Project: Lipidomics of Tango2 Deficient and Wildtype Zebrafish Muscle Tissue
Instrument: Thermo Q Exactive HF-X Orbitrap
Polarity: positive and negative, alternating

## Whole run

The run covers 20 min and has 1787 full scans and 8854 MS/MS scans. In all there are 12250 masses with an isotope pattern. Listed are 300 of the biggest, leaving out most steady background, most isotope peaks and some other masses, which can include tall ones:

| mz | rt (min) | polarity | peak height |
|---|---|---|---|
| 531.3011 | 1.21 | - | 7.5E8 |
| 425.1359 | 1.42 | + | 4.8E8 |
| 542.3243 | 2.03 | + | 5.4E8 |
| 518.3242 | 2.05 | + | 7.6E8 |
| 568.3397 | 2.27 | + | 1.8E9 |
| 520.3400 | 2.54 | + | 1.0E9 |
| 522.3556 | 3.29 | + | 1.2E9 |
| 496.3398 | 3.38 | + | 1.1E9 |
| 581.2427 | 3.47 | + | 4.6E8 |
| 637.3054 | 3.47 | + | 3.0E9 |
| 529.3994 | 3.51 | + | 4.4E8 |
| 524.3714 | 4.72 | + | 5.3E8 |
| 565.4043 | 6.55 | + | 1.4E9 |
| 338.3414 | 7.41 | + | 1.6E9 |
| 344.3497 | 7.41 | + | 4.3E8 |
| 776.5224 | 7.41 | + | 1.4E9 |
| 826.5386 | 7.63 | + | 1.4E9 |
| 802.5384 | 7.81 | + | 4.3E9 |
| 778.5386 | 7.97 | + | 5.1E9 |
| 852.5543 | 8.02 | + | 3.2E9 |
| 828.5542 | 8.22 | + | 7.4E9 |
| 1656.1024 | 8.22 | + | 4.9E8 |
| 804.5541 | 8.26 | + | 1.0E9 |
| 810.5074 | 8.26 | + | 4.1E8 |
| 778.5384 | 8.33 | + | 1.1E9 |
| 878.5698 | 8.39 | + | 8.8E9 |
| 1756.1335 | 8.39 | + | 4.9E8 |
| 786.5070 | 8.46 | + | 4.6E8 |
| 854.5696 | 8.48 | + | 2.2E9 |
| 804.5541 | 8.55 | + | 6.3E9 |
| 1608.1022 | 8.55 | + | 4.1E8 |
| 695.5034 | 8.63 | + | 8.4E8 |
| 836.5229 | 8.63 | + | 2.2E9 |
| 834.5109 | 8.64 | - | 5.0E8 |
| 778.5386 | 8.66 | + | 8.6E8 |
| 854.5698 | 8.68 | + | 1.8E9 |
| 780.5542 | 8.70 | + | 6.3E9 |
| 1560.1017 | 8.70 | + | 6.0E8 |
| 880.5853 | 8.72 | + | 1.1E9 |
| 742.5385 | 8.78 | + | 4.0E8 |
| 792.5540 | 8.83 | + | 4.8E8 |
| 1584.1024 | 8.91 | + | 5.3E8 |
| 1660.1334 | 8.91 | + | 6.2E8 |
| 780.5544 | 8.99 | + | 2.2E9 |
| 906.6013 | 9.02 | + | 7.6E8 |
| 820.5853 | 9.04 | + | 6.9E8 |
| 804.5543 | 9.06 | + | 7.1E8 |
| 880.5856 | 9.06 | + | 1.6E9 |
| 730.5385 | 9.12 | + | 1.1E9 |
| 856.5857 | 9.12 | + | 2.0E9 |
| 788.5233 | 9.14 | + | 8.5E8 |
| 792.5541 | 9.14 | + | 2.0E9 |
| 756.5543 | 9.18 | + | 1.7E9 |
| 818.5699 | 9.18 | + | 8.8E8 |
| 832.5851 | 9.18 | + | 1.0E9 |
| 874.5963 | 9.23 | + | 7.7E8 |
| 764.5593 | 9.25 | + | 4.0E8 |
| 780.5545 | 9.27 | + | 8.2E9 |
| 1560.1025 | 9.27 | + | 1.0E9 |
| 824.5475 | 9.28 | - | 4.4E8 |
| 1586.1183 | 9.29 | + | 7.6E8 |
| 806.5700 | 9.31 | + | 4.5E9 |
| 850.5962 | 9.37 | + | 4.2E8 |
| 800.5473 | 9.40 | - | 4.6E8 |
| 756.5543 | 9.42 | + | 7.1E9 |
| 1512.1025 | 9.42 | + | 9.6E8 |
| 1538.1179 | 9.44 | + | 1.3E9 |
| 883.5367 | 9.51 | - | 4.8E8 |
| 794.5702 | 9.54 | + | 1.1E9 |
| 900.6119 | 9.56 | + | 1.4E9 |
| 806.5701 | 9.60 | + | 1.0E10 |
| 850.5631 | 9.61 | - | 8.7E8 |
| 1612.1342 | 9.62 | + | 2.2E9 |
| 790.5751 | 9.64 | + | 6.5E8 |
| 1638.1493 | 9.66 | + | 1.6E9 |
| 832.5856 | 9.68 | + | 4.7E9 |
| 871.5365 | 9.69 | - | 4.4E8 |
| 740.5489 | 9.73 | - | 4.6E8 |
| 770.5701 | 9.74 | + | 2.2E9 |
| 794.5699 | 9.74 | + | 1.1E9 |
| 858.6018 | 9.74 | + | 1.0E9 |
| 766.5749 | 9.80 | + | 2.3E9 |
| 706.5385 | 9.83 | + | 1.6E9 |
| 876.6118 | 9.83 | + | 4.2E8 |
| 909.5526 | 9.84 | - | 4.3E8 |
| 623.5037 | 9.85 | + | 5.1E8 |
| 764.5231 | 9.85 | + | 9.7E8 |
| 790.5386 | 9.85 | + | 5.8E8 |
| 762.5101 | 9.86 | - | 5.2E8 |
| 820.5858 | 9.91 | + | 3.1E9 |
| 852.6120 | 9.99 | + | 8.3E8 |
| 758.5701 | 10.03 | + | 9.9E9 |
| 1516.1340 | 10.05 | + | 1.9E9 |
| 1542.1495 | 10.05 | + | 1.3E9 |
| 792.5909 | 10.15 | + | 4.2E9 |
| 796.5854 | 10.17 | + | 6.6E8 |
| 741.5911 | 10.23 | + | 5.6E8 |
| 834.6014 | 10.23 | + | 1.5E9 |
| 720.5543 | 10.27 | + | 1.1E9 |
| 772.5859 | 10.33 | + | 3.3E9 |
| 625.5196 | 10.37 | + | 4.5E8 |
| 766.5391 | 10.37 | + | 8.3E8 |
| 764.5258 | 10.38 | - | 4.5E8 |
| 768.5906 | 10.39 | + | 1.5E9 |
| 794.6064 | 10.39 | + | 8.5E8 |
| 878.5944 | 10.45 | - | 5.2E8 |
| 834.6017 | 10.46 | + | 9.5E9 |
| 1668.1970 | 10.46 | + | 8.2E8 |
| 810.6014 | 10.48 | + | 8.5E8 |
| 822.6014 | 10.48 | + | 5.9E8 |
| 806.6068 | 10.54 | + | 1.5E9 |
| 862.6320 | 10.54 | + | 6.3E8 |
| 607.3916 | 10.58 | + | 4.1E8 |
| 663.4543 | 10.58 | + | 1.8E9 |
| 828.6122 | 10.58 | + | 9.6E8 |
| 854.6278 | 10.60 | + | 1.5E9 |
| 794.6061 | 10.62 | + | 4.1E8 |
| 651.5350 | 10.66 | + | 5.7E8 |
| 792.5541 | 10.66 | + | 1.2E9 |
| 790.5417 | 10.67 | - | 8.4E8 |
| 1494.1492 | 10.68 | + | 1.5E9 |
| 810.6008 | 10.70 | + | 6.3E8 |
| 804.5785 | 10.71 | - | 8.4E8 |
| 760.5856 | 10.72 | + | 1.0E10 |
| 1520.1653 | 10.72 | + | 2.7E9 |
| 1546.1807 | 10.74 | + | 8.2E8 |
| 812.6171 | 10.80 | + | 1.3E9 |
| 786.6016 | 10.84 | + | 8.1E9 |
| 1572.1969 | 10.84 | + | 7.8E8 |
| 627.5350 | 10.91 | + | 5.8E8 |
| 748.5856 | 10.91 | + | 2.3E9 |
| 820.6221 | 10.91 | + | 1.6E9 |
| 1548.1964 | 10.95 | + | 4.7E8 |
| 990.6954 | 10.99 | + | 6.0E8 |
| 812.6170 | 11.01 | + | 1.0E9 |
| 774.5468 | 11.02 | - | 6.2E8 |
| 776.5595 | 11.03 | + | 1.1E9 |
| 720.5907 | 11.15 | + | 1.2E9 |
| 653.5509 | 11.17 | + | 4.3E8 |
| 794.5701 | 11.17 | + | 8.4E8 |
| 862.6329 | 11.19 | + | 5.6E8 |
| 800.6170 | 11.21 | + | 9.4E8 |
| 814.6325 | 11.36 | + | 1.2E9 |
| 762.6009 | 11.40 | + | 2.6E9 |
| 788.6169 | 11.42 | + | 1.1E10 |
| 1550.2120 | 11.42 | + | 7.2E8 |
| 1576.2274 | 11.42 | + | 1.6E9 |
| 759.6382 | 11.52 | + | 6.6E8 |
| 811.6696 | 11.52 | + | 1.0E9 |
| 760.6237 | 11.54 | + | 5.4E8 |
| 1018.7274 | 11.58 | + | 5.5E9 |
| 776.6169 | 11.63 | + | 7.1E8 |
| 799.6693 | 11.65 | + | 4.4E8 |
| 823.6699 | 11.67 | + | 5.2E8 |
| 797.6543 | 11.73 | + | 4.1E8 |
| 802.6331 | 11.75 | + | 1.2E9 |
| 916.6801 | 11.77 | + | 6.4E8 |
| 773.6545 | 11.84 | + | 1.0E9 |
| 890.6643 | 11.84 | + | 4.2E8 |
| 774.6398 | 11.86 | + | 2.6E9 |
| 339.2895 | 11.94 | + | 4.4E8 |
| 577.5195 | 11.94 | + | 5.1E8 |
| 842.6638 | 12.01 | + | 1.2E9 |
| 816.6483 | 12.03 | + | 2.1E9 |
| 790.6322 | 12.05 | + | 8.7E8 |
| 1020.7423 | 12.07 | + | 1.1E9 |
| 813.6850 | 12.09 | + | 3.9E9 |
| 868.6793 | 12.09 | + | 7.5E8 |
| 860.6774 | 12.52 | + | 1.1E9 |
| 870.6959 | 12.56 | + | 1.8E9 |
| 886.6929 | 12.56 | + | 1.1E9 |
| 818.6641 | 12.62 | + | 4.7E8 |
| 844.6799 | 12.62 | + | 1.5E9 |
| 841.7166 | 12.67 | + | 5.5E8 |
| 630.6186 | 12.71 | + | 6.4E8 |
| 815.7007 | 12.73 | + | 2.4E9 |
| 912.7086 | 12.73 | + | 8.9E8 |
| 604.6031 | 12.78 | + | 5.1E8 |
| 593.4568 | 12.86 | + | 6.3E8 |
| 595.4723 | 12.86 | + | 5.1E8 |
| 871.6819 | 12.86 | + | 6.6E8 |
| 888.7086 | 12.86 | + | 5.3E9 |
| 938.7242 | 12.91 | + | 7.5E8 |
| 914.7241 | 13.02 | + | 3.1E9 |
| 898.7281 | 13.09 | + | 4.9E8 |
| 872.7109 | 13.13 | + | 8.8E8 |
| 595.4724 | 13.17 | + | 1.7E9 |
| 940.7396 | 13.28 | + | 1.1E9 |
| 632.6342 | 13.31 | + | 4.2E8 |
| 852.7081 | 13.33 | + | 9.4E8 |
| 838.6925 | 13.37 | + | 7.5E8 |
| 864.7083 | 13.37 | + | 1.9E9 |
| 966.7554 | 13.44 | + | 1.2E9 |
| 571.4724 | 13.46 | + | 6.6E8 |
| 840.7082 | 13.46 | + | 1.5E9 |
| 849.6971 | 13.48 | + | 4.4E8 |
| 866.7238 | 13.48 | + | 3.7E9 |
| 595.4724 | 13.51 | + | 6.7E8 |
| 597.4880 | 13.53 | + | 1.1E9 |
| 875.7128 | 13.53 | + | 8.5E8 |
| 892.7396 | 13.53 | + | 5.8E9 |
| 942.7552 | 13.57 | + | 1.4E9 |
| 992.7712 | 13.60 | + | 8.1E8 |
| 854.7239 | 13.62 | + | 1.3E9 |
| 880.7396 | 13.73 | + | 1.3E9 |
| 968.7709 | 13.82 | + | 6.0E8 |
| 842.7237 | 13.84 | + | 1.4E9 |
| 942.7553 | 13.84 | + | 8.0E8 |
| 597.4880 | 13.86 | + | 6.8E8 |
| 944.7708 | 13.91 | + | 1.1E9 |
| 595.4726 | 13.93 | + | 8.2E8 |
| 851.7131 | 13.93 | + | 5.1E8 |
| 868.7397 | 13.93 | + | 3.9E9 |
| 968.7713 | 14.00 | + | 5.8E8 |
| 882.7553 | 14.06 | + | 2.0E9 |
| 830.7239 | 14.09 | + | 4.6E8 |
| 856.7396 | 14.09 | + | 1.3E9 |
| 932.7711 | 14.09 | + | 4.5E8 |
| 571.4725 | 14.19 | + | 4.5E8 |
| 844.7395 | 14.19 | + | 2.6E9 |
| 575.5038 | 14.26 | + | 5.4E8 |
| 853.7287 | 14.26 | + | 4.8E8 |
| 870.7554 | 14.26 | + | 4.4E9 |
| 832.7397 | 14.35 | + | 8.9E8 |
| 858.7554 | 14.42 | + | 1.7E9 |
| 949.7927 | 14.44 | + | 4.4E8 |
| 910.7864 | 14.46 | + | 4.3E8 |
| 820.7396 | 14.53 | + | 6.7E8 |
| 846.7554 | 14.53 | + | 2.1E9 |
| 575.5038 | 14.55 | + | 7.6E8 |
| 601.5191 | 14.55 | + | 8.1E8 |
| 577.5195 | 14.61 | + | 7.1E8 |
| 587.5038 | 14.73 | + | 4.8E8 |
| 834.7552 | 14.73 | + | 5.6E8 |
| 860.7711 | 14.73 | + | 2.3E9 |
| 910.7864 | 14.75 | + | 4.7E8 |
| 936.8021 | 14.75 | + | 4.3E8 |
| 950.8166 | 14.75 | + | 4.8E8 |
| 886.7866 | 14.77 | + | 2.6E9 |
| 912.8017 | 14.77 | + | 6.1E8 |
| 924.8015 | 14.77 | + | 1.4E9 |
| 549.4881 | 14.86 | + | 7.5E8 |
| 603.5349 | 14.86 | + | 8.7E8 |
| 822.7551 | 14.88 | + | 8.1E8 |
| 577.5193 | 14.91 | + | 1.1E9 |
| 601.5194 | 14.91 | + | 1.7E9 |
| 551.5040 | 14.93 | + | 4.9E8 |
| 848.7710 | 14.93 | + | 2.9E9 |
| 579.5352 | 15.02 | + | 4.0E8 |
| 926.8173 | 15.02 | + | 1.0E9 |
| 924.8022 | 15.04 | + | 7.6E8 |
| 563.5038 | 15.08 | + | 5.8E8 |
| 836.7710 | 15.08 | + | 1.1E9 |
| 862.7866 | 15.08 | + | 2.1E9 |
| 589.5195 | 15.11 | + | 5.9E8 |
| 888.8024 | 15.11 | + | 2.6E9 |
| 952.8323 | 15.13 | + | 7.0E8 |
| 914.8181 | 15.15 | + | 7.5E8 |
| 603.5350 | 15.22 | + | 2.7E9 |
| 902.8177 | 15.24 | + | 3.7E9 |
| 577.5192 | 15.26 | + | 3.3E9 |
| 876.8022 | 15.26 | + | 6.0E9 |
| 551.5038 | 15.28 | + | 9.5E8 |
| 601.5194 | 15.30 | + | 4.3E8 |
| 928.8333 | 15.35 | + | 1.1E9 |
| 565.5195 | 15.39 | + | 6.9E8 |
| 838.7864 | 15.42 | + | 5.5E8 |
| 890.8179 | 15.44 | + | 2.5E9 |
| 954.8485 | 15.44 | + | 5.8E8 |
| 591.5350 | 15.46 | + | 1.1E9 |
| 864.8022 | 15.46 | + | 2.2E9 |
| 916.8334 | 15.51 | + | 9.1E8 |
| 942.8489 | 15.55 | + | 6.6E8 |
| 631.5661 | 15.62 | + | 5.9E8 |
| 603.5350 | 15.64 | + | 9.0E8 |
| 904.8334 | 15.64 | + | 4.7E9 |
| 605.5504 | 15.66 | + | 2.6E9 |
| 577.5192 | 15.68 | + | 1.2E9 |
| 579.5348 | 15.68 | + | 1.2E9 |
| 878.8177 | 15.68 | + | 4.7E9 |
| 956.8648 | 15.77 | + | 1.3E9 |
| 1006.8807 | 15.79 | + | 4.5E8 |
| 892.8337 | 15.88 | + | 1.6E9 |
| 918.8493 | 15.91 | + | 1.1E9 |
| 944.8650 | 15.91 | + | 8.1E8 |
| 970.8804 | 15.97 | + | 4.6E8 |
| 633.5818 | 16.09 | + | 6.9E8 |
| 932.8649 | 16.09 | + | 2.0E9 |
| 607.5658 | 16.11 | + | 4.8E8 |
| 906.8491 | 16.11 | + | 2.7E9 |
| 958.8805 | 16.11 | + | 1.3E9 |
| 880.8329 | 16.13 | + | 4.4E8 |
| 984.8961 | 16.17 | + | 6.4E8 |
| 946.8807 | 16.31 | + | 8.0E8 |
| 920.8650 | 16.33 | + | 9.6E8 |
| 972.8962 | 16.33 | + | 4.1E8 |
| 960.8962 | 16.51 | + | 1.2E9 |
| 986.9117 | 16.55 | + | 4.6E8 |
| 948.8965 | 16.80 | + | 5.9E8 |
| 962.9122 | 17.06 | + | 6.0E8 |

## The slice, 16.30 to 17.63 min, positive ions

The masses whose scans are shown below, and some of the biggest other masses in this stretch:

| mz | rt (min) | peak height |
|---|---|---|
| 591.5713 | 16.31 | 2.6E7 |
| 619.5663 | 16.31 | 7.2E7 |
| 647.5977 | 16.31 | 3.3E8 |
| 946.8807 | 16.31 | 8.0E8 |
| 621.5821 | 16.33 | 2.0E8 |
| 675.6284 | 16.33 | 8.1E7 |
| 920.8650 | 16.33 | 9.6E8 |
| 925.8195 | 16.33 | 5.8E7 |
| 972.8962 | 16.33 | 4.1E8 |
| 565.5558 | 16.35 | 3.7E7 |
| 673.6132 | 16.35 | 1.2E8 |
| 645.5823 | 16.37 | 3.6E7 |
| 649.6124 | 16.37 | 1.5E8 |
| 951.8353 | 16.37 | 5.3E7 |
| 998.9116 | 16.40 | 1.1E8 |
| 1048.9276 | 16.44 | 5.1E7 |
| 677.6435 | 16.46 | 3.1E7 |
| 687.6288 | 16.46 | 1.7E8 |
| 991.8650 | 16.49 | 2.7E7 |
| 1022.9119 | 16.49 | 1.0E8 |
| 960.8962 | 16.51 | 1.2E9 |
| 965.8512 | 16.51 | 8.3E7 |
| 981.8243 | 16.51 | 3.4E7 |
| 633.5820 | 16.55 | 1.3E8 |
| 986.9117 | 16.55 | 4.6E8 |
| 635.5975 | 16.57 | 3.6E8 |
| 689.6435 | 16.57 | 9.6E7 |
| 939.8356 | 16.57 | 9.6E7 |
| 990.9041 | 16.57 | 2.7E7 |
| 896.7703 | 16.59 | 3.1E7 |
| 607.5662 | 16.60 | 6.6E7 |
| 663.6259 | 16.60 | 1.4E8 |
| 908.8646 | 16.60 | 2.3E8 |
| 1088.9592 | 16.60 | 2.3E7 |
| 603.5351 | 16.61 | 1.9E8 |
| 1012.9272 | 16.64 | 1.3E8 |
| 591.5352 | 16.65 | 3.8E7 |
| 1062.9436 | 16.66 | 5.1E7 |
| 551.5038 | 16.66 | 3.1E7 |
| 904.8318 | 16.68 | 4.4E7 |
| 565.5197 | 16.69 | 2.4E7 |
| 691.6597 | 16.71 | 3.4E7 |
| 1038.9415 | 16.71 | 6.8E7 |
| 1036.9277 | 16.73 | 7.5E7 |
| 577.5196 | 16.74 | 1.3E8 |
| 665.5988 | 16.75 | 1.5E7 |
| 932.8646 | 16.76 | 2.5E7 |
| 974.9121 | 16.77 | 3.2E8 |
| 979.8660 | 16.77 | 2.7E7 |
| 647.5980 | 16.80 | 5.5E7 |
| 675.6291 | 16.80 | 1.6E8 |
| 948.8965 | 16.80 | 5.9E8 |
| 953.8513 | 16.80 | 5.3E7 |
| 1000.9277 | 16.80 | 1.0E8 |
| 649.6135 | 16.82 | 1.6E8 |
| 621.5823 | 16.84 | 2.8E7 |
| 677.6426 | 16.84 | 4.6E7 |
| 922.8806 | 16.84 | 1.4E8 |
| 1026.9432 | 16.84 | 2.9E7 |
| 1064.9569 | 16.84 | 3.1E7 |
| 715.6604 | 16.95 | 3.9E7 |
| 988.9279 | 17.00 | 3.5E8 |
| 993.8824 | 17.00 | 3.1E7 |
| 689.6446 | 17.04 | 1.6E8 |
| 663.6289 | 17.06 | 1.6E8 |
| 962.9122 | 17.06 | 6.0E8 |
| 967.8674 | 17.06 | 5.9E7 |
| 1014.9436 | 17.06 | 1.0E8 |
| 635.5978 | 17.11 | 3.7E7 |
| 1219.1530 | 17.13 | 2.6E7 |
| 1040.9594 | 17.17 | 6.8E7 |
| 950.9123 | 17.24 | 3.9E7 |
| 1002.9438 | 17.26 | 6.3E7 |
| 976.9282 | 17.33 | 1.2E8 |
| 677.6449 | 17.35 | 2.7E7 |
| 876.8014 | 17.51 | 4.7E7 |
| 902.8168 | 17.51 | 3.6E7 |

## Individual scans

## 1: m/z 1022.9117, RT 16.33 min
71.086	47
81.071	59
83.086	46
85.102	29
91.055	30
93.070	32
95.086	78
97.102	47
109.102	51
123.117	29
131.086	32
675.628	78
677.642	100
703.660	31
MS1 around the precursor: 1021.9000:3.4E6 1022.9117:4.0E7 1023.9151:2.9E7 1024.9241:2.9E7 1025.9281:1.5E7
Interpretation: The ion is C66H120NO6+.
Annotated peaks:
- m/z 71.086 C5H11+
- m/z 81.071 C6H9+
- m/z 83.086 C6H11+
- m/z 85.102 C6H13+
- m/z 91.055 C7H7+
- m/z 93.070 C7H9+
- m/z 95.086 C7H11+
- m/z 97.102 C7H13+
- m/z 109.102 C8H13+
- m/z 123.117 C9H15+
- m/z 131.086 C10H11+

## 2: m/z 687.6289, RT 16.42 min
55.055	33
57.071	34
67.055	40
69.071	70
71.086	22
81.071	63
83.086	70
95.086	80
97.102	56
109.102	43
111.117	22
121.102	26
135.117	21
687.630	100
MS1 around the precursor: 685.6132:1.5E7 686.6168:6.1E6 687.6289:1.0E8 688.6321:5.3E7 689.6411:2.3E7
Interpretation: The ion is C45H83O4+.
Annotated peaks:
- m/z 55.055 C4H7+
- m/z 57.071 C4H9+
- m/z 67.055 C5H7+
- m/z 69.071 C5H9+
- m/z 71.086 C5H11+
- m/z 81.071 C6H9+
- m/z 83.086 C6H11+
- m/z 95.086 C7H11+
- m/z 97.102 C7H13+
- m/z 109.102 C8H13+
- m/z 111.117 C8H15+
- m/z 121.102 C9H13+
- m/z 135.117 C10H15+
- m/z 687.630 C45H83O4+ (precursor)

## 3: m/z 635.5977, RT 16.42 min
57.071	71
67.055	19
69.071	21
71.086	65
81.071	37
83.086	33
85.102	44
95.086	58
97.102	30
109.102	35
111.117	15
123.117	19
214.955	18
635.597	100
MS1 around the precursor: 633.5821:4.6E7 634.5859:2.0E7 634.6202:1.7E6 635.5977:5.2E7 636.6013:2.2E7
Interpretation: Tentative composition C41H79O4+. Class: Glycerolipids.
Annotated peaks:
- m/z 57.071 C4H9+
- m/z 67.055 C5H7+
- m/z 69.071 C5H9+
- m/z 71.086 C5H11+
- m/z 81.071 C6H9+
- m/z 83.086 C6H11+
- m/z 85.102 C6H13+
- m/z 95.086 C7H11+
- m/z 97.102 C7H13+
- m/z 109.102 C8H13+
- m/z 111.117 C8H15+
- m/z 123.117 C9H15+
- m/z 635.597 C41H79O4+ (precursor)

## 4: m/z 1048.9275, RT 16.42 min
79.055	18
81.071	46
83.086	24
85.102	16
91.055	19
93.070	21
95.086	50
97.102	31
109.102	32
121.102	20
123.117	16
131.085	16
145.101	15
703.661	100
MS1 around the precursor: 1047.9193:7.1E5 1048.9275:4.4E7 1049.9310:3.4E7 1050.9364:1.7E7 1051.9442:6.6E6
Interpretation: C68H122NO6+; most likely C68H118O6 as [M+NH4]+. No structure assigned.
Annotated peaks:
- m/z 79.055 C6H7+
- m/z 81.071 C6H9+
- m/z 83.086 C6H11+
- m/z 85.102 C6H13+
- m/z 91.055 C7H7+
- m/z 93.070 C7H9+
- m/z 95.086 C7H11+
- m/z 97.102 C7H13+
- m/z 109.102 C8H13+
- m/z 121.102 C9H13+
- m/z 123.117 C9H15+
- m/z 131.085 C10H11+
- m/z 145.101 C11H13+
- m/z 703.661 C46H87O4+

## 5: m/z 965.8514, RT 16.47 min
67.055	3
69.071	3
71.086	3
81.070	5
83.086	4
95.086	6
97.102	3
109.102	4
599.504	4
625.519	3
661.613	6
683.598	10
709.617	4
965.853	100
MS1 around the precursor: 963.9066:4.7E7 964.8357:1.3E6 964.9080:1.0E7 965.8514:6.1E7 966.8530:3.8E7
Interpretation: C61H114NaO6+; most likely C61H114O6 as [M+Na]+. No structure assigned.
Annotated peaks:
- m/z 67.055 C5H7+
- m/z 69.071 C5H9+
- m/z 71.086 C5H11+
- m/z 81.070 C6H9+
- m/z 83.086 C6H11+
- m/z 95.086 C7H11+
- m/z 97.102 C7H13+
- m/z 109.102 C8H13+
- m/z 599.504 C37H68NaO4+
- m/z 625.519 C39H70NaO4+
- m/z 965.853 C61H114NaO6+ (precursor)

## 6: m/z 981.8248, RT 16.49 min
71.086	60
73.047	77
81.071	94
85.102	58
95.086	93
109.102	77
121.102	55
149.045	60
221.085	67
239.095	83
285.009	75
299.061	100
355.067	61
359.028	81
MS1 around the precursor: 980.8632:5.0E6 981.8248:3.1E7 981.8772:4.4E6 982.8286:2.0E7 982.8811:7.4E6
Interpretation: Elutes with scan 5, and together they fit one molecule, C61H114O6, as [M+Na]+ there and [M+K]+ here. From this scan alone: Reads as siloxane background ion.

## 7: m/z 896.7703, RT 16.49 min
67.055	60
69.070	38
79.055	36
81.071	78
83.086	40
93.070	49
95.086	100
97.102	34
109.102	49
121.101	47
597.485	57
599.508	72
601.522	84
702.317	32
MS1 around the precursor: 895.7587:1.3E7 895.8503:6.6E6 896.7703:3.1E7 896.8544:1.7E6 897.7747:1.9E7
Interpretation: Tentative composition C55H103NNaO6+. Another ion of the same compound would help confirm this.
Annotated peaks:
- m/z 67.055 C5H7+
- m/z 69.070 C5H9+
- m/z 79.055 C6H7+
- m/z 81.071 C6H9+
- m/z 83.086 C6H11+
- m/z 93.070 C7H9+
- m/z 95.086 C7H11+
- m/z 97.102 C7H13+
- m/z 109.102 C8H13+
- m/z 121.101 C9H13+
- m/z 599.508 C39H67O4+
- m/z 601.522 C39H69O4+

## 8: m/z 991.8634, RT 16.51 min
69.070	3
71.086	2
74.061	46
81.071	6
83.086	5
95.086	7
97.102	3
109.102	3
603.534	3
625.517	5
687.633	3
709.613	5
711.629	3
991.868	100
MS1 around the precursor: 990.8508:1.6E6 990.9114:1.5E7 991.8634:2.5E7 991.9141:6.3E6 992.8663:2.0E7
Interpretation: The ion is C63H116NaO6+. A better scan would help confirm this.

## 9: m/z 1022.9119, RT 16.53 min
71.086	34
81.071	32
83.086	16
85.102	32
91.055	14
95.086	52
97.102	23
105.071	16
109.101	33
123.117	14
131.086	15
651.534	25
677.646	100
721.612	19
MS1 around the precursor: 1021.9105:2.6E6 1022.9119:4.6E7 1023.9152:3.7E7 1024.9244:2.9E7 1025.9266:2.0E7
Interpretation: C66H120NO6+; most likely C66H116O6 as [M+NH4]+. No structure assigned.
Annotated peaks:
- m/z 71.086 C5H11+
- m/z 81.071 C6H9+
- m/z 83.086 C6H11+
- m/z 85.102 C6H13+
- m/z 91.055 C7H7+
- m/z 95.086 C7H11+
- m/z 97.102 C7H13+
- m/z 105.071 C8H9+
- m/z 109.101 C8H13+
- m/z 123.117 C9H15+
- m/z 131.086 C10H11+
- m/z 677.646 C44H85O4+

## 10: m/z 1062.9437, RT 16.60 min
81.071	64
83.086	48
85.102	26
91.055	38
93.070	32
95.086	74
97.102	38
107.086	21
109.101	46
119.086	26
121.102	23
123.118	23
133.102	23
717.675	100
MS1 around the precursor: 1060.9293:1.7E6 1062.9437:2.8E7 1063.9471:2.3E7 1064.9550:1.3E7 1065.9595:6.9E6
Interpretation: The ion is C69H124NO6+. Class: Glycerolipids.
Annotated peaks:
- m/z 81.071 C6H9+
- m/z 83.086 C6H11+
- m/z 85.102 C6H13+
- m/z 91.055 C7H7+
- m/z 93.070 C7H9+
- m/z 95.086 C7H11+
- m/z 97.102 C7H13+
- m/z 107.086 C8H11+
- m/z 109.101 C8H13+
- m/z 119.086 C9H11+
- m/z 121.102 C9H13+
- m/z 123.118 C9H15+
- m/z 133.102 C10H13+

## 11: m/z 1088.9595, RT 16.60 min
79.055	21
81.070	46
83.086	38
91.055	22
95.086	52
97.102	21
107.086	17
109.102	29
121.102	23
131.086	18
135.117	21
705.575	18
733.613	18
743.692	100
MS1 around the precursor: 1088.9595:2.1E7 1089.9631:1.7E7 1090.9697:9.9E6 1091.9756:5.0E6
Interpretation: C71H126NO6+; most likely C71H122O6 as [M+NH4]+. No structure assigned. Class: Glycerolipids.
Annotated peaks:
- m/z 79.055 C6H7+
- m/z 81.070 C6H9+
- m/z 83.086 C6H11+
- m/z 91.055 C7H7+
- m/z 95.086 C7H11+
- m/z 97.102 C7H13+
- m/z 107.086 C8H11+
- m/z 109.102 C8H13+
- m/z 121.102 C9H13+
- m/z 131.086 C10H11+
- m/z 135.117 C10H15+
- m/z 743.692 C49H91O4+

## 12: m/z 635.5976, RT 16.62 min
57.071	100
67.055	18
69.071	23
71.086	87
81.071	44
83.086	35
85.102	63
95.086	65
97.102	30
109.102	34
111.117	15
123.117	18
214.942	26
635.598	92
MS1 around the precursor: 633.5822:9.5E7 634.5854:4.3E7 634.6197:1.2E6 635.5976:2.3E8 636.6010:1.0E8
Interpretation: Tentative composition C41H79O4+.
Annotated peaks:
- m/z 57.071 C4H9+
- m/z 67.055 C5H7+
- m/z 69.071 C5H9+
- m/z 71.086 C5H11+
- m/z 81.071 C6H9+
- m/z 83.086 C6H11+
- m/z 85.102 C6H13+
- m/z 95.086 C7H11+
- m/z 97.102 C7H13+
- m/z 109.102 C8H13+
- m/z 111.117 C8H15+
- m/z 123.117 C9H15+
- m/z 635.598 C41H79O4+ (precursor)

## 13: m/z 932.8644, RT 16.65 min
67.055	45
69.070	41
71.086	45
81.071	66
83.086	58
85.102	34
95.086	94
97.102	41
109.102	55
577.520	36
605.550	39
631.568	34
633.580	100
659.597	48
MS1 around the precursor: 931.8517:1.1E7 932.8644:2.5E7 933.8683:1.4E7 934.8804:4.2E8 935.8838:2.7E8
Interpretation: The ion is C59H114NO6+. Class: Glycerolipids.
Annotated peaks:
- m/z 67.055 C5H7+
- m/z 69.070 C5H9+
- m/z 71.086 C5H11+
- m/z 81.071 C6H9+
- m/z 83.086 C6H11+
- m/z 85.102 C6H13+
- m/z 95.086 C7H11+
- m/z 97.102 C7H13+
- m/z 109.102 C8H13+
- m/z 577.520 C37H69O4+
- m/z 631.568 C41H75O4+

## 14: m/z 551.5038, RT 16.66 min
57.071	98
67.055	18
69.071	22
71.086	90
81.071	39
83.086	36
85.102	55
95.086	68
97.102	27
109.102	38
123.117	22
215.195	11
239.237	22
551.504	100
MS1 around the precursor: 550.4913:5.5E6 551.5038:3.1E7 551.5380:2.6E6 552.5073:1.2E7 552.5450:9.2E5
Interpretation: The ion is C35H67O4+. Class: Glycerolipids.
Annotated peaks:
- m/z 57.071 C4H9+
- m/z 67.055 C5H7+
- m/z 69.071 C5H9+
- m/z 71.086 C5H11+
- m/z 81.071 C6H9+
- m/z 83.086 C6H11+
- m/z 85.102 C6H13+
- m/z 95.086 C7H11+
- m/z 97.102 C7H13+
- m/z 109.102 C8H13+
- m/z 123.117 C9H15+
- m/z 239.237 C16H31O+
- m/z 551.504 C35H67O4+ (precursor)

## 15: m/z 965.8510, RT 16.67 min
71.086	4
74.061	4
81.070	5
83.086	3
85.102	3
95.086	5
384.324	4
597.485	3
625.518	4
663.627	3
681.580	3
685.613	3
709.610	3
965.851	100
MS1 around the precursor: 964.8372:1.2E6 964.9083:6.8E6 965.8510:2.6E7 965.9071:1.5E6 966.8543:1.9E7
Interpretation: Tentative composition C61H114NaO6+.
Annotated peaks:
- m/z 71.086 C5H11+
- m/z 81.070 C6H9+
- m/z 83.086 C6H11+
- m/z 85.102 C6H13+
- m/z 95.086 C7H11+
- m/z 625.518 C39H70NaO4+
- m/z 663.627 C41H84NaO4+
- m/z 685.613 C43H82NaO4+
- m/z 965.851 C61H114NaO6+ (precursor)

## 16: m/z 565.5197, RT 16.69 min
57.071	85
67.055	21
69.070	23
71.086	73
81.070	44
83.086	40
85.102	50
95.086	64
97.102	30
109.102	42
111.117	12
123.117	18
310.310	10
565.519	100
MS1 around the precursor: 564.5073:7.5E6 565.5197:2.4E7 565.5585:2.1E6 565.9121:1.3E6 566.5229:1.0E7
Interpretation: The ion is C36H69O4+.
Annotated peaks:
- m/z 57.071 C4H9+
- m/z 67.055 C5H7+
- m/z 69.070 C5H9+
- m/z 71.086 C5H11+
- m/z 81.070 C6H9+
- m/z 83.086 C6H11+
- m/z 85.102 C6H13+
- m/z 95.086 C7H11+
- m/z 97.102 C7H13+
- m/z 109.102 C8H13+
- m/z 111.117 C8H15+
- m/z 123.117 C9H15+
- m/z 565.519 C36H69O4+ (precursor)

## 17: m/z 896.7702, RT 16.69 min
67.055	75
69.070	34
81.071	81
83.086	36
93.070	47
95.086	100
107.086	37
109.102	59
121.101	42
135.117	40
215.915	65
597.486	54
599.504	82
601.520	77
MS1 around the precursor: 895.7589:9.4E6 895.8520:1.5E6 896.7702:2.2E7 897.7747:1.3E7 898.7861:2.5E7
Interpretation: triacylglycerol; TG 54:6; C57H98O6; [M+NH4]+.
Annotated peaks:
- m/z 67.055 C5H7+
- m/z 69.070 C5H9+
- m/z 81.071 C6H9+
- m/z 83.086 C6H11+
- m/z 93.070 C7H9+
- m/z 95.086 C7H11+
- m/z 107.086 C8H11+
- m/z 109.102 C8H13+
- m/z 121.101 C9H13+
- m/z 135.117 C10H15+
- m/z 599.504 C39H67O4+
- m/z 601.520 C39H69O4+

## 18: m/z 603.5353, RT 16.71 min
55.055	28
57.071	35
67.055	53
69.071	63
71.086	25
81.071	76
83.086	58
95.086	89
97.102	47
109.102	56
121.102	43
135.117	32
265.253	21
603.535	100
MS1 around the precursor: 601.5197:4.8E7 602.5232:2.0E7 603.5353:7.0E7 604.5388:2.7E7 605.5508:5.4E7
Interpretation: The ion is C39H71O4+. Class: Glycerolipids.
Annotated peaks:
- m/z 55.055 C4H7+
- m/z 57.071 C4H9+
- m/z 67.055 C5H7+
- m/z 69.071 C5H9+
- m/z 71.086 C5H11+
- m/z 81.071 C6H9+
- m/z 83.086 C6H11+
- m/z 95.086 C7H11+
- m/z 97.102 C7H13+
- m/z 109.102 C8H13+
- m/z 121.102 C9H13+
- m/z 135.117 C10H15+
- m/z 265.253 C18H33O+
- m/z 603.535 C39H71O4+ (precursor)

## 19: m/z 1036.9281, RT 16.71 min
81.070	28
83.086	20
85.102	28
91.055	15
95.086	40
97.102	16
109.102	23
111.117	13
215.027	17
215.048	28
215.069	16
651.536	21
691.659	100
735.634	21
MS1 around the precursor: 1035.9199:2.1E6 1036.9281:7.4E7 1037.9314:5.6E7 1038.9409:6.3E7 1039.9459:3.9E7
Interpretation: The ion is C67H122NO6+.
Annotated peaks:
- m/z 81.070 C6H9+
- m/z 83.086 C6H11+
- m/z 85.102 C6H13+
- m/z 91.055 C7H7+
- m/z 95.086 C7H11+
- m/z 97.102 C7H13+
- m/z 109.102 C8H13+
- m/z 111.117 C8H15+
- m/z 651.536 C43H71O4+
- m/z 735.634 C49H83O4+

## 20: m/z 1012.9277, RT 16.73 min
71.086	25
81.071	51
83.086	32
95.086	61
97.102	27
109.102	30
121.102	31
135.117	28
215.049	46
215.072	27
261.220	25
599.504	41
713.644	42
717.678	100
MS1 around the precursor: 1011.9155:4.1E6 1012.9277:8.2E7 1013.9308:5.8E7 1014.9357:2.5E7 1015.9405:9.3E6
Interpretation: Lipid: TG 62:4 (C65H118O6, [M+NH4]+).
Annotated peaks:
- m/z 71.086 C5H11+
- m/z 81.071 C6H9+
- m/z 83.086 C6H11+
- m/z 95.086 C7H11+
- m/z 97.102 C7H13+
- m/z 109.102 C8H13+
- m/z 121.102 C9H13+
- m/z 135.117 C10H15+
- m/z 215.072 C13H11O3+
- m/z 599.504 C39H67O4+
- m/z 717.678 C47H89O4+

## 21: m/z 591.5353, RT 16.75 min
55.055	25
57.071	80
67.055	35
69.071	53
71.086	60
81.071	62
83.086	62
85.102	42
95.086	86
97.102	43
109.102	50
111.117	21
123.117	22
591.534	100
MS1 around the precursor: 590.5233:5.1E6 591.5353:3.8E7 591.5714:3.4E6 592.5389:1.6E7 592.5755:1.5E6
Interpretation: The ion is C38H71O4+.
Annotated peaks:
- m/z 55.055 C4H7+
- m/z 57.071 C4H9+
- m/z 67.055 C5H7+
- m/z 69.071 C5H9+
- m/z 71.086 C5H11+
- m/z 81.071 C6H9+
- m/z 83.086 C6H11+
- m/z 85.102 C6H13+
- m/z 95.086 C7H11+
- m/z 97.102 C7H13+
- m/z 109.102 C8H13+
- m/z 111.117 C8H15+
- m/z 123.117 C9H15+
- m/z 591.534 C38H71O4+ (precursor)

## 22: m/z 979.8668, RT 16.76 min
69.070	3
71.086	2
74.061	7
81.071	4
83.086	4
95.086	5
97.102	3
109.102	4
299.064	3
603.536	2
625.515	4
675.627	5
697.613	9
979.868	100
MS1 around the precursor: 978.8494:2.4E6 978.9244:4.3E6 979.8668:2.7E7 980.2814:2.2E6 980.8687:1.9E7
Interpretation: Tentative composition C62H116NaO6+.
Annotated peaks:
- m/z 69.070 C5H9+
- m/z 71.086 C5H11+
- m/z 81.071 C6H9+
- m/z 83.086 C6H11+
- m/z 95.086 C7H11+
- m/z 97.102 C7H13+
- m/z 109.102 C8H13+
- m/z 675.627 C42H84NaO4+
- m/z 697.613 C44H82NaO4+
- m/z 979.868 C62H116NaO6+ (precursor)

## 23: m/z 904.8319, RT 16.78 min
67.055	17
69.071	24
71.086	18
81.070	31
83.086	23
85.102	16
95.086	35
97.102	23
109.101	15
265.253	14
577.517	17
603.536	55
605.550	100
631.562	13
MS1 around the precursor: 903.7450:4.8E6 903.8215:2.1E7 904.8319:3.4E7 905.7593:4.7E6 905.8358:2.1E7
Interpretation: [M+NH4]+ of TG 54:2, C57H106O6 (rule-based lipid annotation).
Annotated peaks:
- m/z 67.055 C5H7+
- m/z 69.071 C5H9+
- m/z 71.086 C5H11+
- m/z 81.070 C6H9+
- m/z 83.086 C6H11+
- m/z 85.102 C6H13+
- m/z 95.086 C7H11+
- m/z 97.102 C7H13+
- m/z 109.101 C8H13+
- m/z 265.253 C18H33O+
- m/z 603.536 C39H71O4+

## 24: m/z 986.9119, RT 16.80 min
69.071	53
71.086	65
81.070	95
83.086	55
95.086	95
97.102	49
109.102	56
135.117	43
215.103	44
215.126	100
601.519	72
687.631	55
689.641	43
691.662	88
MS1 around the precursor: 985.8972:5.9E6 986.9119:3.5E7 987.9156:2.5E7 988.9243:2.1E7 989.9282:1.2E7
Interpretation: Tentative composition C63H120NO6+. Class: Glycerolipids.
Annotated peaks:
- m/z 69.071 C5H9+
- m/z 71.086 C5H11+
- m/z 81.070 C6H9+
- m/z 83.086 C6H11+
- m/z 95.086 C7H11+
- m/z 97.102 C7H13+
- m/z 109.102 C8H13+
- m/z 135.117 C10H15+
- m/z 601.519 C39H69O4+
- m/z 687.631 C45H83O4+
- m/z 691.662 C45H87O4+

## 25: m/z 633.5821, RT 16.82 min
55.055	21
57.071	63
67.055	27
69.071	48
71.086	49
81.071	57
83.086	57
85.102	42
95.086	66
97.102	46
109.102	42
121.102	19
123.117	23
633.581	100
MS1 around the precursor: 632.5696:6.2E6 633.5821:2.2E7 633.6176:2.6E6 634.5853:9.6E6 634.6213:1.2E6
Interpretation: The ion is C41H77O4+.
Annotated peaks:
- m/z 55.055 C4H7+
- m/z 57.071 C4H9+
- m/z 67.055 C5H7+
- m/z 69.071 C5H9+
- m/z 71.086 C5H11+
- m/z 81.071 C6H9+
- m/z 83.086 C6H11+
- m/z 85.102 C6H13+
- m/z 95.086 C7H11+
- m/z 97.102 C7H13+
- m/z 109.102 C8H13+
- m/z 121.102 C9H13+
- m/z 123.117 C9H15+
- m/z 633.581 C41H77O4+ (precursor)

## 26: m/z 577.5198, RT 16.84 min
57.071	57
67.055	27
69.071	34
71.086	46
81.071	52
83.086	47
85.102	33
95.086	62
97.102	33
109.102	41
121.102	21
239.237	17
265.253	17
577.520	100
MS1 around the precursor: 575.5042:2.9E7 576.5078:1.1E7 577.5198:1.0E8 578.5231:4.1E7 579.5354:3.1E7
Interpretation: The ion is C37H69O4+.
Annotated peaks:
- m/z 57.071 C4H9+
- m/z 67.055 C5H7+
- m/z 69.071 C5H9+
- m/z 71.086 C5H11+
- m/z 81.071 C6H9+
- m/z 83.086 C6H11+
- m/z 85.102 C6H13+
- m/z 95.086 C7H11+
- m/z 97.102 C7H13+
- m/z 109.102 C8H13+
- m/z 121.102 C9H13+
- m/z 239.237 C16H31O+
- m/z 265.253 C18H33O+
- m/z 577.520 C37H69O4+ (precursor)

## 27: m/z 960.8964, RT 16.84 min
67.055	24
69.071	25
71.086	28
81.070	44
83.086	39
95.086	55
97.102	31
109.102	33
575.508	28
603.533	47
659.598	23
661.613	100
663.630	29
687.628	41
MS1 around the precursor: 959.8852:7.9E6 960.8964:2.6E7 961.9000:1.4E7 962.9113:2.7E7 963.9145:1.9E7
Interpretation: This mass peaks at the same time as that of scan 5, and the two masses fit one molecule, C61H114O6, as [M+Na]+ there and [M+NH4]+ here. That would make the ion C61H118NO6+.
Annotated peaks:
- m/z 67.055 C5H7+
- m/z 69.071 C5H9+
- m/z 71.086 C5H11+
- m/z 81.070 C6H9+
- m/z 83.086 C6H11+
- m/z 95.086 C7H11+
- m/z 97.102 C7H13+
- m/z 109.102 C8H13+
- m/z 659.598 C43H79O4+
- m/z 661.613 C43H81O4+
- m/z 663.630 C43H83O4+

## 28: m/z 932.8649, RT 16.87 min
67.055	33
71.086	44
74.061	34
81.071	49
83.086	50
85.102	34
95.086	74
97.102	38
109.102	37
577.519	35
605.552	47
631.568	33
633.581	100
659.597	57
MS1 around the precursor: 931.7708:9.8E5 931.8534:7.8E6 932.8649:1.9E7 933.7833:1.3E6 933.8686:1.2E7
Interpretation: The ion is C59H114NO6+.
Annotated peaks:
- m/z 67.055 C5H7+
- m/z 71.086 C5H11+
- m/z 81.071 C6H9+
- m/z 83.086 C6H11+
- m/z 85.102 C6H13+
- m/z 95.086 C7H11+
- m/z 97.102 C7H13+
- m/z 109.102 C8H13+
- m/z 605.552 C39H73O4+
- m/z 631.568 C41H75O4+

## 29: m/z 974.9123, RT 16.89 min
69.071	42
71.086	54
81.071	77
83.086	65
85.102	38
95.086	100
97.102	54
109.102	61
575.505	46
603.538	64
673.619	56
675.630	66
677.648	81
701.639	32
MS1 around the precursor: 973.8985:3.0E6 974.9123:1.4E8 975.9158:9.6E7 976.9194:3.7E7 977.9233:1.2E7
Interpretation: triacylglycerol; TG 59:2; C62H116O6; [M+NH4]+.
Annotated peaks:
- m/z 69.071 C5H9+
- m/z 71.086 C5H11+
- m/z 81.071 C6H9+
- m/z 83.086 C6H11+
- m/z 85.102 C6H13+
- m/z 95.086 C7H11+
- m/z 97.102 C7H13+
- m/z 109.102 C8H13+
- m/z 575.505 C37H67O4+
- m/z 603.538 C39H71O4+
- m/z 675.630 C44H83O4+
- m/z 677.648 C44H85O4+

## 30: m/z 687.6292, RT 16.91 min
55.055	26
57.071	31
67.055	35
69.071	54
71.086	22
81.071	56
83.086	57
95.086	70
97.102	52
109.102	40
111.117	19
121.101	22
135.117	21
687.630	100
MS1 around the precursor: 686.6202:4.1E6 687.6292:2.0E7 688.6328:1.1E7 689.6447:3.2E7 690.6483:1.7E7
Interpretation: The ion is C45H83O4+.
Annotated peaks:
- m/z 55.055 C4H7+
- m/z 57.071 C4H9+
- m/z 67.055 C5H7+
- m/z 69.071 C5H9+
- m/z 71.086 C5H11+
- m/z 81.071 C6H9+
- m/z 83.086 C6H11+
- m/z 95.086 C7H11+
- m/z 97.102 C7H13+
- m/z 109.102 C8H13+
- m/z 111.117 C8H15+
- m/z 121.101 C9H13+
- m/z 135.117 C10H15+
- m/z 687.630 C45H83O4+ (precursor)

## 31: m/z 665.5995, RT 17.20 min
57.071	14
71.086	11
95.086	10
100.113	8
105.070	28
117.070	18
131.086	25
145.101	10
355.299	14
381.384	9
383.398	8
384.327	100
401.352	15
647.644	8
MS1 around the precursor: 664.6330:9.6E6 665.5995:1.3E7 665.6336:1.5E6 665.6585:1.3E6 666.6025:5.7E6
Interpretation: Tentative composition C44H77N2O2+.
Chance of each structure for C44H76N2O2 [M+H]+:
- 0.08 CCCCCCCCC=CCCCCCCCC(=O)NCc1cccc(CNC(=O)CCCCCCCC=CCCCCCCCC)c1
- 0.05 CCCCCCCCC=CCCCCCCCC(=O)NCc1ccc(CNC(=O)CCCCCCCC=CCCCCCCCC)cc1
- 0.87 something else
Annotated peaks:
- m/z 57.071 C4H9+
- m/z 71.086 C5H11+
- m/z 95.086 C7H11+
- m/z 100.113 C6H14N+
- m/z 105.070 C8H9+
- m/z 117.070 C9H9+
- m/z 131.086 C10H11+
- m/z 145.101 C11H13+
- m/z 381.384 C24H49N2O+
- m/z 384.327 C26H42NO+

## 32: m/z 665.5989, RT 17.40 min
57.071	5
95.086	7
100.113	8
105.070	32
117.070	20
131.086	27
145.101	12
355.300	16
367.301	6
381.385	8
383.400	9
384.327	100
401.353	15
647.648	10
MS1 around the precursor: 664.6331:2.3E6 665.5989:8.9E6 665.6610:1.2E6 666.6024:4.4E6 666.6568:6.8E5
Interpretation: Tentative composition C44H77N2O2+.
Chance of each structure for C44H76N2O2 [M+H]+:
- 0.08 CCCCCCCCC=CCCCCCCCC(=O)NCc1cccc(CNC(=O)CCCCCCCC=CCCCCCCCC)c1
- 0.05 CCCCCCCCC=CCCCCCCCC(=O)NCc1ccc(CNC(=O)CCCCCCCC=CCCCCCCCC)cc1
- 0.87 something else
Annotated peaks:
- m/z 57.071 C4H9+
- m/z 95.086 C7H11+
- m/z 100.113 C6H14N+
- m/z 105.070 C8H9+
- m/z 117.070 C9H9+
- m/z 131.086 C10H11+
- m/z 145.101 C11H13+
- m/z 355.300 C25H39O+
- m/z 367.301 C26H39O+
- m/z 381.385 C24H49N2O+
- m/z 384.327 C26H42NO+
- m/z 401.353 C26H45N2O+

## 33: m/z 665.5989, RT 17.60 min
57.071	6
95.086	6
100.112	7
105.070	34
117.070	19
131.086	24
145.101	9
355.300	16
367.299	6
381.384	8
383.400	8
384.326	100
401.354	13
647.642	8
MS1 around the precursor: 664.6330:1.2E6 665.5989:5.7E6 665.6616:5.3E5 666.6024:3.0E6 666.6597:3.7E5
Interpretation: Tentative composition C44H77N2O2+.
Chance of each structure for C44H76N2O2 [M+H]+:
- 0.08 CCCCCCCCC=CCCCCCCCC(=O)NCc1cccc(CNC(=O)CCCCCCCC=CCCCCCCCC)c1
- 0.05 CCCCCCCCC=CCCCCCCCC(=O)NCc1ccc(CNC(=O)CCCCCCCC=CCCCCCCCC)cc1
- 0.87 something else
Annotated peaks:
- m/z 57.071 C4H9+
- m/z 95.086 C7H11+
- m/z 100.112 C6H14N+
- m/z 105.070 C8H9+
- m/z 117.070 C9H9+
- m/z 131.086 C10H11+
- m/z 145.101 C11H13+
- m/z 381.384 C24H49N2O+
- m/z 384.326 C26H42NO+
- m/z 401.354 C26H45N2O+

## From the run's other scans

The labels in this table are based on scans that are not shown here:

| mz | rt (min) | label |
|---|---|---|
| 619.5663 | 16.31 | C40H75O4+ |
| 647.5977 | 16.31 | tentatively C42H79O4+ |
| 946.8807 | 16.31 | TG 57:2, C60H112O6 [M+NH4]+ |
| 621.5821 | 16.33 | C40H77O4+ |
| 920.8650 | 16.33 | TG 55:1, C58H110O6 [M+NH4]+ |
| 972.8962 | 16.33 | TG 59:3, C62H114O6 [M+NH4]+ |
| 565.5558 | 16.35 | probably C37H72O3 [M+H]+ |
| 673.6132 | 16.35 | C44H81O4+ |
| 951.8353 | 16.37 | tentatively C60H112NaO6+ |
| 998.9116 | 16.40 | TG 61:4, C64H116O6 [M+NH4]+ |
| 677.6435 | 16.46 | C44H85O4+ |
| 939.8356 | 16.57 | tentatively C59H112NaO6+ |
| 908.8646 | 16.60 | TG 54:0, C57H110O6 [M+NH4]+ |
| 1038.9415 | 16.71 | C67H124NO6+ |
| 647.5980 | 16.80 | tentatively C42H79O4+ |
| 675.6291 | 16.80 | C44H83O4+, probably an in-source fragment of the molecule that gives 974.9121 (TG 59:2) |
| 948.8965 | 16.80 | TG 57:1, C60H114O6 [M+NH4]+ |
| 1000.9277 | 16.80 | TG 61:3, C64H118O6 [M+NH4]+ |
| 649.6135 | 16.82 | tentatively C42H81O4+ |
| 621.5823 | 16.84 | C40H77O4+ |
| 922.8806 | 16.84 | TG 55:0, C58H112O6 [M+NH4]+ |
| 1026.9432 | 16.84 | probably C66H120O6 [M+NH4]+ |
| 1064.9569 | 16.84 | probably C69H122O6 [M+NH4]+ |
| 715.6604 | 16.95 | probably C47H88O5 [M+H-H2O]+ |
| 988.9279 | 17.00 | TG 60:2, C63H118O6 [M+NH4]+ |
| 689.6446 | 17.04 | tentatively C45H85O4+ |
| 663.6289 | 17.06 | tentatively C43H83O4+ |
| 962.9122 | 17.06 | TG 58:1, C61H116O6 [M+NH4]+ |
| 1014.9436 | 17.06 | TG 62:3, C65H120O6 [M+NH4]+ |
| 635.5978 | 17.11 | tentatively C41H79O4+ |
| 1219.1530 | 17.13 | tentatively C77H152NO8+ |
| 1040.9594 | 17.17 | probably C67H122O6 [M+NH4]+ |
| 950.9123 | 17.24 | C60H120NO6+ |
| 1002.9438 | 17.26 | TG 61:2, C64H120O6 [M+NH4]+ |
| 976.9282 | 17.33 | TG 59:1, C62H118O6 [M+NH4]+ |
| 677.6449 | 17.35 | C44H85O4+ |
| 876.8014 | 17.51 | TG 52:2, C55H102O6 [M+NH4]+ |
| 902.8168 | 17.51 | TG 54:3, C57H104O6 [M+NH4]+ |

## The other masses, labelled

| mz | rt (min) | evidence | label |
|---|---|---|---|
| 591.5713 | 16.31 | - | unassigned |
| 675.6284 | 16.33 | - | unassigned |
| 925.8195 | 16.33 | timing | probably [M+Na]+ of the molecule that gives 920.8650 (TG 55:1) |
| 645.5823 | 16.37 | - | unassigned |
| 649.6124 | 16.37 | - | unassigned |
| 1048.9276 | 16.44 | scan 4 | probably C68H118O6 [M+NH4]+ |
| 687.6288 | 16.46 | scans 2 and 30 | C45H83O4+ |
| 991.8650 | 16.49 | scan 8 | probably C63H116NaO6+ |
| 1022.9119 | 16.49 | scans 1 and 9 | probably C66H116O6 [M+NH4]+ |
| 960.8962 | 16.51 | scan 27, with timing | probably [M+NH4]+ of the molecule that gives 965.8512 (C61H114O6) |
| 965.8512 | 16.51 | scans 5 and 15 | probably C61H114O6 [M+Na]+ |
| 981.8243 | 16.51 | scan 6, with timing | probably [M+K]+ of the molecule that gives 965.8512 (C61H114O6) |
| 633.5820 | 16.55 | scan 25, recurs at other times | C41H77O4+ (perhaps background, or a peak's tail) |
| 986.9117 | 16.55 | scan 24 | tentatively C63H120NO6+ |
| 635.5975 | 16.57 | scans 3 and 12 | tentatively C41H79O4+ |
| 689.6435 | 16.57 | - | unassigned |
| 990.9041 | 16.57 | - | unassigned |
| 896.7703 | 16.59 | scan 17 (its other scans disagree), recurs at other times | TG 54:6, C57H98O6 [M+NH4]+ (perhaps background, or a peak's tail) |
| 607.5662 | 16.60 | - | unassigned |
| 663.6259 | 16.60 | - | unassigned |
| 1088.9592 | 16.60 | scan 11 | probably C71H122O6 [M+NH4]+ |
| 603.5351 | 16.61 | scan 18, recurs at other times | C39H71O4+ (perhaps background, or a peak's tail) |
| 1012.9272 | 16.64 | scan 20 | TG 62:4, C65H118O6 [M+NH4]+ |
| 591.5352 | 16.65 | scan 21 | C38H71O4+ |
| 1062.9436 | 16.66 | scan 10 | C69H124NO6+ |
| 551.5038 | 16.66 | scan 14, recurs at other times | C35H67O4+ (perhaps background, or a peak's tail) |
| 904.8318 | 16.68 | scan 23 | TG 54:2, C57H106O6 [M+NH4]+ |
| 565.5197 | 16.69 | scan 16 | C36H69O4+ |
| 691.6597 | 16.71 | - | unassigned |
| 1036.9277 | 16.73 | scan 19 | C67H122NO6+ |
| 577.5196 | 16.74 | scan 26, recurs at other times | C37H69O4+ (perhaps background, or a peak's tail) |
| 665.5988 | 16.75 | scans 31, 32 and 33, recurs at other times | tentatively C44H77N2O2+ (perhaps background, or a peak's tail) |
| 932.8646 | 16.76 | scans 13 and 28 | C59H114NO6+ |
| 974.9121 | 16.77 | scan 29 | TG 59:2, C62H116O6 [M+NH4]+ |
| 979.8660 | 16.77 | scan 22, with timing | probably [M+Na]+ of the molecule that gives 974.9121 (TG 59:2) |
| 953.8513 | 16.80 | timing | probably [M+Na]+ of the molecule that gives 948.8965 (TG 57:1) |
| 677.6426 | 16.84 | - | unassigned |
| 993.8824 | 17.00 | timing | probably [M+Na]+ of the molecule that gives 988.9279 (TG 60:2) |
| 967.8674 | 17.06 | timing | probably [M+Na]+ of the molecule that gives 962.9122 (TG 58:1) |

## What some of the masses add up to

- At 16.33 min, 2 masses probably come from one molecule, TG 55:1 (C58H110O6): 920.8650 [M+NH4]+ and 925.8195 [M+Na]+.
- At 16.51 min, 3 masses probably come from one molecule, C61H114O6: 965.8512 [M+Na]+, 960.8962 [M+NH4]+ and 981.8243 [M+K]+.
- At 16.77 min, 3 masses probably come from one molecule, TG 59:2 (C62H116O6): 974.9121 [M+NH4]+, 979.8660 [M+Na]+ and 675.6291 fragment.
- At 16.80 min, 2 masses probably come from one molecule, TG 57:1 (C60H114O6): 948.8965 [M+NH4]+ and 953.8513 [M+Na]+.
- At 17.00 min, 2 masses probably come from one molecule, TG 60:2 (C63H118O6): 988.9279 [M+NH4]+ and 993.8824 [M+Na]+.
- At 17.06 min, 2 masses probably come from one molecule, TG 58:1 (C61H116O6): 962.9122 [M+NH4]+ and 967.8674 [M+Na]+.